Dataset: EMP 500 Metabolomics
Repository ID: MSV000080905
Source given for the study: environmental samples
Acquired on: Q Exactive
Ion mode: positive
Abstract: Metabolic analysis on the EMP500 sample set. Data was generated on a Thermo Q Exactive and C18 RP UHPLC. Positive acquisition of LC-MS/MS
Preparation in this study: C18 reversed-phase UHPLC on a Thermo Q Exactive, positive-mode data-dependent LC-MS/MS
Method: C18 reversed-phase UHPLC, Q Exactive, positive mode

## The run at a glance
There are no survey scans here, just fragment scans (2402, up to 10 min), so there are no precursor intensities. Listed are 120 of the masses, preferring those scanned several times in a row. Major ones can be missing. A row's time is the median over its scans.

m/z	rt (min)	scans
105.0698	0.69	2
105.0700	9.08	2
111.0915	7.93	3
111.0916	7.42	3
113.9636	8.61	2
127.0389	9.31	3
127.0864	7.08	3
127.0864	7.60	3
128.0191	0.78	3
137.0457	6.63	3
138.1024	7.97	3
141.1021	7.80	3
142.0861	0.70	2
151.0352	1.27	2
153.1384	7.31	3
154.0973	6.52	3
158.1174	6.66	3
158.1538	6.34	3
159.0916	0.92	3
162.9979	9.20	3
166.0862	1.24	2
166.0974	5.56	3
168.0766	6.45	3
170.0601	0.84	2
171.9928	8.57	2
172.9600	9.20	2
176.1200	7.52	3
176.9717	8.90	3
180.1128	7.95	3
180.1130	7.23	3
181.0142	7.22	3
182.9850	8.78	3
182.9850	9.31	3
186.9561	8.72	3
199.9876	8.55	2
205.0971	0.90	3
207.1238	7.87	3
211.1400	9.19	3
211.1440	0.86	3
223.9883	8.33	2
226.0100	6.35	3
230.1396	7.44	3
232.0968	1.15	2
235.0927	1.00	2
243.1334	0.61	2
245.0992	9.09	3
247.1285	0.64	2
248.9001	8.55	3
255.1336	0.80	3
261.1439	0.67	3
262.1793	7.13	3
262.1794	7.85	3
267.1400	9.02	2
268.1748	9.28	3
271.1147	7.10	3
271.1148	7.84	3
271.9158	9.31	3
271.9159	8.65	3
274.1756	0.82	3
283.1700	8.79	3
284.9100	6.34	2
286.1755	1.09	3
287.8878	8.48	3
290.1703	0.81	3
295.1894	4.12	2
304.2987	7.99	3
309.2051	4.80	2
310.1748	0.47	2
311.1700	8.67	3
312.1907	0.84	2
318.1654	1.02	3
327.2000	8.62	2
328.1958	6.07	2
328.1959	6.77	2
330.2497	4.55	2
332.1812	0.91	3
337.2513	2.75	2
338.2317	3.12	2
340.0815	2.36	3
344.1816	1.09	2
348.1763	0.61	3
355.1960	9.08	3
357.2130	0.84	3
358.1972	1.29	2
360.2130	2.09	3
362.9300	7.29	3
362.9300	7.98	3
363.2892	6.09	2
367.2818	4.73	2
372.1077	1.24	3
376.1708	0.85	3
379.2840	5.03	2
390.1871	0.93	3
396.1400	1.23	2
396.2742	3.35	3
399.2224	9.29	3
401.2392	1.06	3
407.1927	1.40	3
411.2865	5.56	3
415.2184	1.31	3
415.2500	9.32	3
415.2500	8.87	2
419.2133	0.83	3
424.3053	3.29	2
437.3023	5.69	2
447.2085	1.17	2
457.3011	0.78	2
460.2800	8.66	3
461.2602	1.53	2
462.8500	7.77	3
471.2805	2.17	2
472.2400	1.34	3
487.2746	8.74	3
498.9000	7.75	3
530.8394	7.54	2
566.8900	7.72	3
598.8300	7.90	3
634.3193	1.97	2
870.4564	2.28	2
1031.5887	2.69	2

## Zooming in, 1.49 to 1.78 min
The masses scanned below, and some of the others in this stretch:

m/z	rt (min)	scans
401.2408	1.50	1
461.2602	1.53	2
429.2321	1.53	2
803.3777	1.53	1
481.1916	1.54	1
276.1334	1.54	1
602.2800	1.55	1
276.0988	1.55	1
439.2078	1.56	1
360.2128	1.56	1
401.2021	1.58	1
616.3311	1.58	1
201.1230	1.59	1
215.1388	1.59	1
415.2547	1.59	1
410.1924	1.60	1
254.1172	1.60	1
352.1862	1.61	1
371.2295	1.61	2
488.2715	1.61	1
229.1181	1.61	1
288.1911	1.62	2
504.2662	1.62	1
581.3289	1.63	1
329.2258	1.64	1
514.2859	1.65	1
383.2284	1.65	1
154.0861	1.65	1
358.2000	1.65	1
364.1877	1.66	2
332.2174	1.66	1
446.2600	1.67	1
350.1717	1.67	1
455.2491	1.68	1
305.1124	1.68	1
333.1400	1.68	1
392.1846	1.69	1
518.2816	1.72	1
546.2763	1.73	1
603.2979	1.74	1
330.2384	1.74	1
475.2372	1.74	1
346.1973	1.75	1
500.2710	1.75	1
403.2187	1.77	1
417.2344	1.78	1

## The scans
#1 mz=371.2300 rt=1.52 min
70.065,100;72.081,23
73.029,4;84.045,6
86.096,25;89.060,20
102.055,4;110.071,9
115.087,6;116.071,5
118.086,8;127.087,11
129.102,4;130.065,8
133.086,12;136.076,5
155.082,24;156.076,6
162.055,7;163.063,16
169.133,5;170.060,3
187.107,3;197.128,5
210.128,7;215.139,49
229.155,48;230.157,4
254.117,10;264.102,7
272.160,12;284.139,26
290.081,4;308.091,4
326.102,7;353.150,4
Tentative composition C17H31N4O5+. This scan alone may not settle the call.
Peak assignments: 70.065: C4H8N+ | 72.081: C4H10N+ | 84.045: C4H6NO+ | 86.096: C5H12N+ | 110.071: C5H8N3+ | 115.087: C5H11N2O+ | 116.071: C5H10NO2+ | 118.086: C5H12NO2+ | 127.087: C6H11N2O+ | 129.102: C6H13N2O+ | 130.065: C9H8N+ | 136.076: C8H10NO+ | 155.082: C7H11N2O2+ | 156.076: C6H10N3O2+ | 162.055: C9H8NO2+ | 163.063: C9H9NO2+• | 169.133: C9H17N2O+ | 197.128: C10H17N2O2+ | 210.128: C15H16N+ | 215.139: C10H19N2O3+ | 229.155: C11H21N2O3+ | 272.160: C12H22N3O4+ (loss of C5H9NO)
Candidates for C17H30N4O5 [M+H]+, with the chance of each: 0.10 CC(C)C(NC(=O)C(NC(=O)C1CCCN1C(=O)CN)C(C)C)C(=O)O (in silico) | 0.90 other

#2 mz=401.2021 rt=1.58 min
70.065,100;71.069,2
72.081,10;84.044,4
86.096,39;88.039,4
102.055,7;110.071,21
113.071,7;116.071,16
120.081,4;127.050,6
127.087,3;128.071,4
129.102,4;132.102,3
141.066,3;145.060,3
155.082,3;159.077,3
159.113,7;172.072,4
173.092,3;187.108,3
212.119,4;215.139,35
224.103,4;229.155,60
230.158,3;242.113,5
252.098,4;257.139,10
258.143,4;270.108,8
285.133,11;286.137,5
Ion C17H29N4O7+, likely [M+H]+ of C17H28N4O7; structure open. Likely class: Polypeptides.
Peak assignments: 70.065: C4H8N+ | 72.081: C4H10N+ | 84.044: C4H6NO+ | 86.096: C5H12N+ | 102.055: C4H8NO2+ | 110.071: C5H8N3+ | 113.071: C5H9N2O+ | 116.071: C5H10NO2+ | 120.081: C8H10N+ | 127.050: C5H7N2O2+ | 159.113: C7H15N2O2+ | 212.119: C13H14N3+ | 215.139: C10H19N2O3+ | 229.155: C11H21N2O3+ | 242.113: C10H16N3O4+ | 270.108: C11H16N3O5+
Candidates for C17H28N4O7 [M+H]+, with the chance of each: 0.09 CCC(C)C(NC(=O)C1CCCN1C(=O)CNC(=O)C(N)CC(=O)O)C(=O)O (in silico) | 0.04 CC(C)CC(NC(=O)C1CCCN1C(=O)CNC(=O)C(N)CC(=O)O)C(=O)O (in silico) | 0.87 other

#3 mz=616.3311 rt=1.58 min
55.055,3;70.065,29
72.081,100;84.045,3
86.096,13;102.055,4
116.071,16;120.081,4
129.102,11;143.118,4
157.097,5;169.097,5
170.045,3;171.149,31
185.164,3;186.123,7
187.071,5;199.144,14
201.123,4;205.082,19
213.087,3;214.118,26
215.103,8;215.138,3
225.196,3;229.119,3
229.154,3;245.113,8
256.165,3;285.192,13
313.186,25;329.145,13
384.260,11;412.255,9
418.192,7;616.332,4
Fragments with one fitting formula: 171.149 C9H19N2O+, 157.097 C7H13N2O2+, 129.102 C6H13N2O+, 116.071 C5H10NO2+, 86.096 C5H12N+, 72.081 C4H10N+, 70.065 C4H8N+. Commonly read as 70.065 (proline immonium), though other structures fit.

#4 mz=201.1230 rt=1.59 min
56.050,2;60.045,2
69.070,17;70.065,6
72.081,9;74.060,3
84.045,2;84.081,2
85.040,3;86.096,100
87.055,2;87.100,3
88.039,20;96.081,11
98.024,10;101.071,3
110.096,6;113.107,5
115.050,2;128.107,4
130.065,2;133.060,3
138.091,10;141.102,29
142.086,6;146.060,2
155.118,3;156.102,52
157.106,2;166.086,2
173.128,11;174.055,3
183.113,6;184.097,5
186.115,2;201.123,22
Tentative composition C9H17N2O3+.
Peak assignments: 69.070: C5H9+ | 70.065: C4H8N+ | 72.081: C4H10N+ | 86.096: C5H12N+ | 88.039: C3H6NO2+ | 96.081: C6H10N+ | 98.024: C4H4NO2+ | 110.096: C7H12N+ (loss of C2H5NO3) | 113.107: C6H13N2+ (loss of C3H4O3) | 128.107: C7H14NO+ (loss of C2H3NO2) | 138.091: C8H12NO+ (loss of CH5NO2) | 141.102: C7H13N2O+ (loss of C2H4O2) | 142.086: C7H12NO2+ (loss of C2H5NO) | 156.102: C8H14NO2+ (loss of CH3NO) | 173.128: C8H17N2O2+ (loss of CO) | 183.113: C9H15N2O2+ (loss of H2O) | 184.097: C9H14NO3+ (loss of NH3) | 201.123: precursor

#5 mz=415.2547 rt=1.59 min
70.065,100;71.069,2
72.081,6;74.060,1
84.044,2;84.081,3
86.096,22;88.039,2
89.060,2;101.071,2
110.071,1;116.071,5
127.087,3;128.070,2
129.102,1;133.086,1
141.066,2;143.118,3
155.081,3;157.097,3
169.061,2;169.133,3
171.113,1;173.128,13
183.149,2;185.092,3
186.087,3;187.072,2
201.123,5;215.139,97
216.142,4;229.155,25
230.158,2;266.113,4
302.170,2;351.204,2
Ion C19H35N4O6+, likely [M+H]+ of C19H34N4O6; structure open. Likely class: Polypeptides.
Peak assignments: 70.065: C4H8N+ | 72.081: C4H10N+ | 86.096: C5H12N+ | 116.071: C5H10NO2+ | 173.128: C8H17N2O2+ | 201.123: C9H17N2O3+ | 215.139: C10H19N2O3+ | 229.155: C11H21N2O3+
Candidates for C19H34N4O6 [M+H]+, with the chance of each: 0.08 CCC(C)C(NC(=O)C(N)CO)C(=O)N1CCCC1C(=O)NC(C(=O)O)C(C)C (in silico) | 0.04 CC(C)CC(NC(=O)C(N)CO)C(=O)N1CCCC1C(=O)NC(C(=O)O)C(C)C (in silico) | 0.88 other

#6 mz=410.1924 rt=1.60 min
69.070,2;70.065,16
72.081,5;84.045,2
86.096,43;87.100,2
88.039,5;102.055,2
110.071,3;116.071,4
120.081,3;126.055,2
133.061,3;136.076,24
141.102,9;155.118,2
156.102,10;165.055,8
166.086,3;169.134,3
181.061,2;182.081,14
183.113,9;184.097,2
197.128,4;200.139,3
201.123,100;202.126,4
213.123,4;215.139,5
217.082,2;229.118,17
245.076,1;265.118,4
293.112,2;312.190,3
[M+H]+ of C19H27N3O7; a weak lead is Asp-Ile-Tyr, CCC(C)C(NC(=O)C(N)CC(=O)O)C(=O)NC(Cc1ccc(O)cc1)C(=O)O or something close to it. Likely class: Polypeptides.
Peak assignments: 70.065: C4H8N+ | 72.081: C4H10N+ | 86.096: C5H12N+ | 88.039: C3H6NO2+ | 136.076: C8H10NO+ | 141.102: C7H13N2O+ | 156.102: C8H14NO2+ | 165.055: C9H9O3+ | 182.081: C9H12NO3+ | 183.113: C9H15N2O2+ | 201.123: C9H17N2O3+ | 215.139: C10H19N2O3+ | 229.118: C10H17N2O4+ | 265.118: C13H17N2O4+
Candidates for C19H27N3O7 [M+H]+, with the chance of each: 0.32 Asp-Ile-Tyr, CCC(C)C(NC(=O)C(N)CC(=O)O)C(=O)NC(Cc1ccc(O)cc1)C(=O)O | 0.08 Asp-Leu-Tyr, CC(C)CC(NC(=O)C(N)CC(=O)O)C(=O)NC(Cc1ccc(O)cc1)C(=O)O | 0.60 other

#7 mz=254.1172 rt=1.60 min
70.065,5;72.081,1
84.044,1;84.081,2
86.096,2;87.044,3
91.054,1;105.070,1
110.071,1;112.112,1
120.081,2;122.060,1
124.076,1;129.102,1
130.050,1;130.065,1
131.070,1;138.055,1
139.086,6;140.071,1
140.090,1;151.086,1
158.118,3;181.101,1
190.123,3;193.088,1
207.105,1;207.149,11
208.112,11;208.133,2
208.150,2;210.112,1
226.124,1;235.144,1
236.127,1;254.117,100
Tentative composition C16H16NO2+.

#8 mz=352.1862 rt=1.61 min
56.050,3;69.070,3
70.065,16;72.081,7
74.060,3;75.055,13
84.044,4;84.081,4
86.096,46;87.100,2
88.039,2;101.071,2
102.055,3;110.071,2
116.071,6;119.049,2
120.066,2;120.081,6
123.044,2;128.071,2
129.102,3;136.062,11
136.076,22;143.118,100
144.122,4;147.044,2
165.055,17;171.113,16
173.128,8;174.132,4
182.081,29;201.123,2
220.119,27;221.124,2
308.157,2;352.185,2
Ion C17H26N3O5+, likely [M+H]+ of C17H25N3O5; structure open.
Peak assignments: 70.065: C4H8N+ | 72.081: C4H10N+ | 75.055: C2H7N2O+ | 84.044: C4H6NO+ | 84.081: C5H10N+ | 86.096: C5H12N+ | 116.071: C5H10NO2+ | 120.081: C8H10N+ | 136.076: C8H10NO+ | 143.118: C7H15N2O+ | 165.055: C9H9O3+ | 171.113: C8H15N2O2+ | 173.128: C8H17N2O2+ | 182.081: C9H12NO3+ | 352.185: precursor
Candidates for C17H25N3O5 [M+H]+, with the chance of each: 0.20 Gly-Leu-Tyr, CC(C)CC(NC(=O)CN)C(=O)NC(Cc1ccc(O)cc1)C(=O)O | 0.12 Gly-Ile-Tyr, CCC(C)C(NC(=O)CN)C(=O)NC(Cc1ccc(O)cc1)C(=O)O | 0.68 other

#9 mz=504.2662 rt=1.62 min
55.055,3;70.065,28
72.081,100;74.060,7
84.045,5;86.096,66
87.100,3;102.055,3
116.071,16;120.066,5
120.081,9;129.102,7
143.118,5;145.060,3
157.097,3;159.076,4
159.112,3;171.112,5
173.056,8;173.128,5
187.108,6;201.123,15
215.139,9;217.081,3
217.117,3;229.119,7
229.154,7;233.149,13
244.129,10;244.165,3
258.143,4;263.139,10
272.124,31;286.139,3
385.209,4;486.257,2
Ion C21H38N5O9+, likely [M+H]+ of C21H37N5O9; structure open.
Peak assignments: 70.065: C4H8N+ | 72.081: C4H10N+ | 74.060: C3H8NO+ | 84.045: C4H6NO+ | 86.096: C5H12N+ | 116.071: C5H10NO2+ | 120.066: C4H10NO3+ | 120.081: C8H10N+ | 129.102: C6H13N2O+ | 143.118: C7H15N2O+ | 159.076: C6H11N2O3+ | 171.112: C8H15N2O2+ | 173.056: C6H9N2O4+ | 173.128: C8H17N2O2+ | 187.108: C8H15N2O3+ | 201.123: C9H17N2O3+ | 215.139: C10H19N2O3+ | 229.119: C10H17N2O4+ | 229.154: C11H21N2O3+ | 233.149: C10H21N2O4+ | 244.129: C10H18N3O4+ | 263.139: C14H19N2O3+ | 272.124: C11H18N3O5+
Candidates for C21H37N5O9 [M+H]+, with the chance of each: 0.11 CC(C)CC(NC(=O)C(CC(=O)O)NC(=O)CNC(=O)C(N)C(C)C)C(=O)NC(C(=O)O)C(C)O (in silico) | 0.89 other

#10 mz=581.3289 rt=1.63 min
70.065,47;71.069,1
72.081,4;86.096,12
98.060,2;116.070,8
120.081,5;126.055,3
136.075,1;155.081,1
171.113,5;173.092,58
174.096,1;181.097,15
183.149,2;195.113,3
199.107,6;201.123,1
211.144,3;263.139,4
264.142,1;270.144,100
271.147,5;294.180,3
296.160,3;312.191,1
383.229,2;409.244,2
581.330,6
Tentative composition C27H45N6O8+. This spectrum alone may not be enough to confirm it.
Peak assignments: 70.065: C4H8N+ | 86.096: C5H12N+ | 116.070: C5H10NO2+ | 120.081: C8H10N+ | 171.113: C8H15N2O2+ | 173.092: C7H13N2O3+ | 181.097: C9H13N2O2+ | 199.107: C9H15N2O3+ | 263.139: C14H19N2O3+ | 270.144: C12H20N3O4+ | 581.330: precursor

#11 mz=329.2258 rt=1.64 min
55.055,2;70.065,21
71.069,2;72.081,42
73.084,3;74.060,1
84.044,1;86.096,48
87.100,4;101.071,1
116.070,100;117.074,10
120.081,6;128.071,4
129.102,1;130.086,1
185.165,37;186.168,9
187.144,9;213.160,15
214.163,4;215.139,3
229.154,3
Tentative composition C16H30N3O4+. What was isolated is the M+1 isotope of that ion.

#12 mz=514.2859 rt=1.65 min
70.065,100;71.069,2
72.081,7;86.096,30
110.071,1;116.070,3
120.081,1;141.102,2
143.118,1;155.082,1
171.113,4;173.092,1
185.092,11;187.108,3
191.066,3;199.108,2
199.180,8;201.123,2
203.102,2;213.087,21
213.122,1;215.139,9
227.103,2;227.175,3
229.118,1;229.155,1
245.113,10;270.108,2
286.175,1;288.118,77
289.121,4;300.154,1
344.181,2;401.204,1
Ion C23H40N5O8+, likely [M+H]+ of C23H39N5O8; structure open. Likely class: Polypeptides. This scan alone may not settle the call.
Peak assignments: 70.065: C4H8N+ | 72.081: C4H10N+ | 86.096: C5H12N+ | 185.092: C8H13N2O3+ | 199.180: C11H23N2O+ | 213.087: C9H13N2O4+ | 215.139: C10H19N2O3+ | 245.113: C10H17N2O5+ | 288.118: C11H18N3O6+
Candidates for C23H39N5O8 [M+H]+, with the chance of each: 0.15 CCC(C)C(NC(=O)C1CCCN1C(=O)CNC(=O)C(N)C(C)C)C(=O)NC(CCC(=O)O)C(=O)O (in silico) | 0.85 other

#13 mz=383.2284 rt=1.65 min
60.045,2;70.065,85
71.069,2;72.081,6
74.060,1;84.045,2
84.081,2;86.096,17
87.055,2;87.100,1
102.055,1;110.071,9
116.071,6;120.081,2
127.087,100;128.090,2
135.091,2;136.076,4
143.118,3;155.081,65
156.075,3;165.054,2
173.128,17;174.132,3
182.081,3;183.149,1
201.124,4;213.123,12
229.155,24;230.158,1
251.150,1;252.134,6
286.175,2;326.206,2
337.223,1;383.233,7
Ion C18H31N4O5+, likely [M+H]+ of C18H30N4O5; structure open. Likely class: Polypeptides.
Peak assignments: 70.065: C4H8N+ | 72.081: C4H10N+ | 86.096: C5H12N+ | 110.071: C5H8N3+ | 116.071: C5H10NO2+ | 127.087: C6H11N2O+ | 155.081: C7H11N2O2+ | 173.128: C8H17N2O2+ | 213.123: C10H17N2O3+ | 229.155: C11H21N2O3+ | 252.134: C12H18N3O3+ | 383.233: precursor
Candidates for C18H30N4O5 [M+H]+, with the chance of each: 0.10 CC(C)CC(NC(=O)C1CCCN1C(=O)C1CCCN1C(=O)CN)C(=O)O (in silico) | 0.06 CCC(C)C(NC(=O)C1CCCN1C(=O)C1CCCN1C(=O)CN)C(=O)O (in silico) | 0.84 other

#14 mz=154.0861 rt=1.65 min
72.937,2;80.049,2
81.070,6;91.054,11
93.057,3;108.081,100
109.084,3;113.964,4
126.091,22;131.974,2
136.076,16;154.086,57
Composition C8H12NO2+; not identified further.
Peak assignments: 81.070: C6H9+ (loss of C2H3NO2) | 91.054: C7H7+ (loss of CH5NO2) | 108.081: C7H10N+ (loss of CH2O2) | 126.091: C7H12NO+ (loss of CO) | 136.076: C8H10NO+ (loss of H2O) | 154.086: precursor

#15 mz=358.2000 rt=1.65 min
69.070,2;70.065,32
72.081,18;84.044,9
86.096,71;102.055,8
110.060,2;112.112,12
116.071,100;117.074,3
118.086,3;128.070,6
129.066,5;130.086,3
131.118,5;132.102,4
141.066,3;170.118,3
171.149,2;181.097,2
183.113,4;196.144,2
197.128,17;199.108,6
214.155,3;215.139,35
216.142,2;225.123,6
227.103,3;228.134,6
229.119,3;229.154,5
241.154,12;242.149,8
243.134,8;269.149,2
Fragments with one fitting formula: 129.066 C5H9N2O2+, 116.071 C5H10NO2+, 112.112 C7H14N+, 102.055 C4H8NO2+, 86.096 C5H12N+, 84.044 C4H6NO+, 72.081 C4H10N+, 70.065 C4H8N+. Commonly read as 86.096 (leucine or isoleucine immonium), 70.065 (proline immonium), though other structures fit.

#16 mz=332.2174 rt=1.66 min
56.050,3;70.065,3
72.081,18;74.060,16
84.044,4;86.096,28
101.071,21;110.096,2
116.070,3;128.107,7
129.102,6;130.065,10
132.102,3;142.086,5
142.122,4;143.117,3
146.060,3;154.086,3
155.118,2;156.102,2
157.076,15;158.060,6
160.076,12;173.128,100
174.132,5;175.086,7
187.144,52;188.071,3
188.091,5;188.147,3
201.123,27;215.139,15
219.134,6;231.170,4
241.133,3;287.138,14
Ion C15H30N3O5+, likely [M+H]+ of C15H29N3O5; structure open.
Peak assignments: 72.081: C4H10N+ | 74.060: C3H8NO+ | 86.096: C5H12N+ | 101.071: C4H9N2O+ | 128.107: C7H14NO+ | 129.102: C6H13N2O+ | 130.065: C9H8N+ | 142.086: C7H12NO2+ | 157.076: C10H9N2+ | 158.060: C10H8NO+ | 160.076: C10H10NO+ | 173.128: C8H17N2O2+ | 175.086: C10H11N2O+ | 187.144: C9H19N2O2+ | 188.091: C8H14NO4+ | 201.123: C9H17N2O3+ | 215.139: C10H19N2O3+ | 219.134: C9H19N2O4+
Candidates for C15H29N3O5 [M+H]+, with the chance of each: 0.20 Thr-Val-Leu, CC(C)CC(NC(=O)C(NC(=O)C(N)C(C)O)C(C)C)C(=O)O | 0.14 Thr-Val-Ile, CCC(C)C(NC(=O)C(NC(=O)C(N)C(C)O)C(C)C)C(=O)O | 0.66 other

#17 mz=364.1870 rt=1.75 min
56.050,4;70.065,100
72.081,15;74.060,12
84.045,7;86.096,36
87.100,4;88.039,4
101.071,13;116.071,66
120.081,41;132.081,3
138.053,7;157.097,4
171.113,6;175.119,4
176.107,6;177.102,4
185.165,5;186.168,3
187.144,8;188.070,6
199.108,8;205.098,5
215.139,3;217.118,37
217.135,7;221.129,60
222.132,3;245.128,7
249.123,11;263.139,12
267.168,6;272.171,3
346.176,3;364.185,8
[M+H]+ of C18H25N3O5; a weak lead is Thr-Phe-Pro, CC(O)C(N)C(=O)NC(Cc1ccccc1)C(=O)N1CCCC1C(=O)O or something close to it. Likely class: Carboxylic acids and derivatives.
Peak assignments: 70.065: C4H8N+ | 72.081: C4H10N+ | 74.060: C3H8NO+ | 84.045: C4H6NO+ | 86.096: C5H12N+ | 88.039: C3H6NO2+ | 101.071: C4H9N2O+ | 116.071: C5H10NO2+ | 120.081: C8H10N+ | 171.113: C8H15N2O2+ | 176.107: C11H14NO+ | 177.102: C10H13N2O+ | 185.165: C10H21N2O+ | 187.144: C9H19N2O2+ | 188.070: C11H10NO2+ | 199.108: C9H15N2O3+ | 217.118: C9H17N2O4+ | 221.129: C12H17N2O2+ | 245.128: C14H17N2O2+ | 249.123: C13H17N2O3+ | 263.139: C14H19N2O3+ | 364.185: precursor
Candidates for C18H25N3O5 [M+H]+, with the chance of each: 0.41 Thr-Phe-Pro, CC(O)C(N)C(=O)NC(Cc1ccccc1)C(=O)N1CCCC1C(=O)O | 0.04 Pro-Thr-Phe, CC(O)C(NC(=O)C1CCCN1)C(=O)NC(Cc1ccccc1)C(=O)O | 0.03 Phe-Thr-Pro, CC(O)C(NC(=O)C(N)Cc1ccccc1)C(=O)N1CCCC1C(=O)O | 0.52 other

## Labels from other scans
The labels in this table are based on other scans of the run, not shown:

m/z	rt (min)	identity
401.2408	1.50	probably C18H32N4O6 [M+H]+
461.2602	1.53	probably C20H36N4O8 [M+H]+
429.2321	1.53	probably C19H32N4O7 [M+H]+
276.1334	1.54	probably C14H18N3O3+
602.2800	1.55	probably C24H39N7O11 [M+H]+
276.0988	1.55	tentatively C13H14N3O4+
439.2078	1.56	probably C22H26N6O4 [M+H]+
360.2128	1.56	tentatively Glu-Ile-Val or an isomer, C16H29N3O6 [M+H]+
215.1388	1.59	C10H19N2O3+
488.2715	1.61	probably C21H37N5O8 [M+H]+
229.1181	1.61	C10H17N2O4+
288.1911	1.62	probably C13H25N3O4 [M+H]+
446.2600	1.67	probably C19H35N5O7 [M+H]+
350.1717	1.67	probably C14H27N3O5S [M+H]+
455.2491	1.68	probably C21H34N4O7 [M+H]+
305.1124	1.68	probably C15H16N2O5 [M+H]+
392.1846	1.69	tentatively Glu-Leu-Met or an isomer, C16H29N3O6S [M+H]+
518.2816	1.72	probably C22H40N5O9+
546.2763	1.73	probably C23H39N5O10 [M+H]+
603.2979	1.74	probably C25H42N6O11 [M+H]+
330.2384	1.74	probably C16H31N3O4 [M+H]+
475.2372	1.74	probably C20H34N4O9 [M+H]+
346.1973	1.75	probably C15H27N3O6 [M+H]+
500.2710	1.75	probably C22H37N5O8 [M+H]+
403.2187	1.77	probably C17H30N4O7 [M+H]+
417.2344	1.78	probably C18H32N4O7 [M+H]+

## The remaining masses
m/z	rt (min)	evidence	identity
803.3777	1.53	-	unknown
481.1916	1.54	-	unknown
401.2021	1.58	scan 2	probably C17H28N4O7 [M+H]+
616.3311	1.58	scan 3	unknown
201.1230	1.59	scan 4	tentatively C9H17N2O3+
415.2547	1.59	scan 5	probably C19H34N4O6 [M+H]+
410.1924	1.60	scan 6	tentatively Asp-Ile-Tyr or an isomer, C19H27N3O7 [M+H]+
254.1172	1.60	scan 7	tentatively C16H16NO2+
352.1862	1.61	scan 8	probably C17H25N3O5 [M+H]+
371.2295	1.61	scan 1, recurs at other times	tentatively C17H31N4O5+ (perhaps background, or a peak's tail)
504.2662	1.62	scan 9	probably C21H37N5O9 [M+H]+
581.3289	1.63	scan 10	tentatively C27H45N6O8+
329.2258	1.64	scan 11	perhaps an isotope peak of C16H30N3O4+
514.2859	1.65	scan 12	probably C23H39N5O8 [M+H]+
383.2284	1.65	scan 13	probably C18H30N4O5 [M+H]+
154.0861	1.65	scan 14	C8H12NO2+
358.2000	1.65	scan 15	unknown
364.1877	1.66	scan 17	tentatively Thr-Phe-Pro or an isomer, C18H25N3O5 [M+H]+
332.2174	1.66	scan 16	probably C15H29N3O5 [M+H]+
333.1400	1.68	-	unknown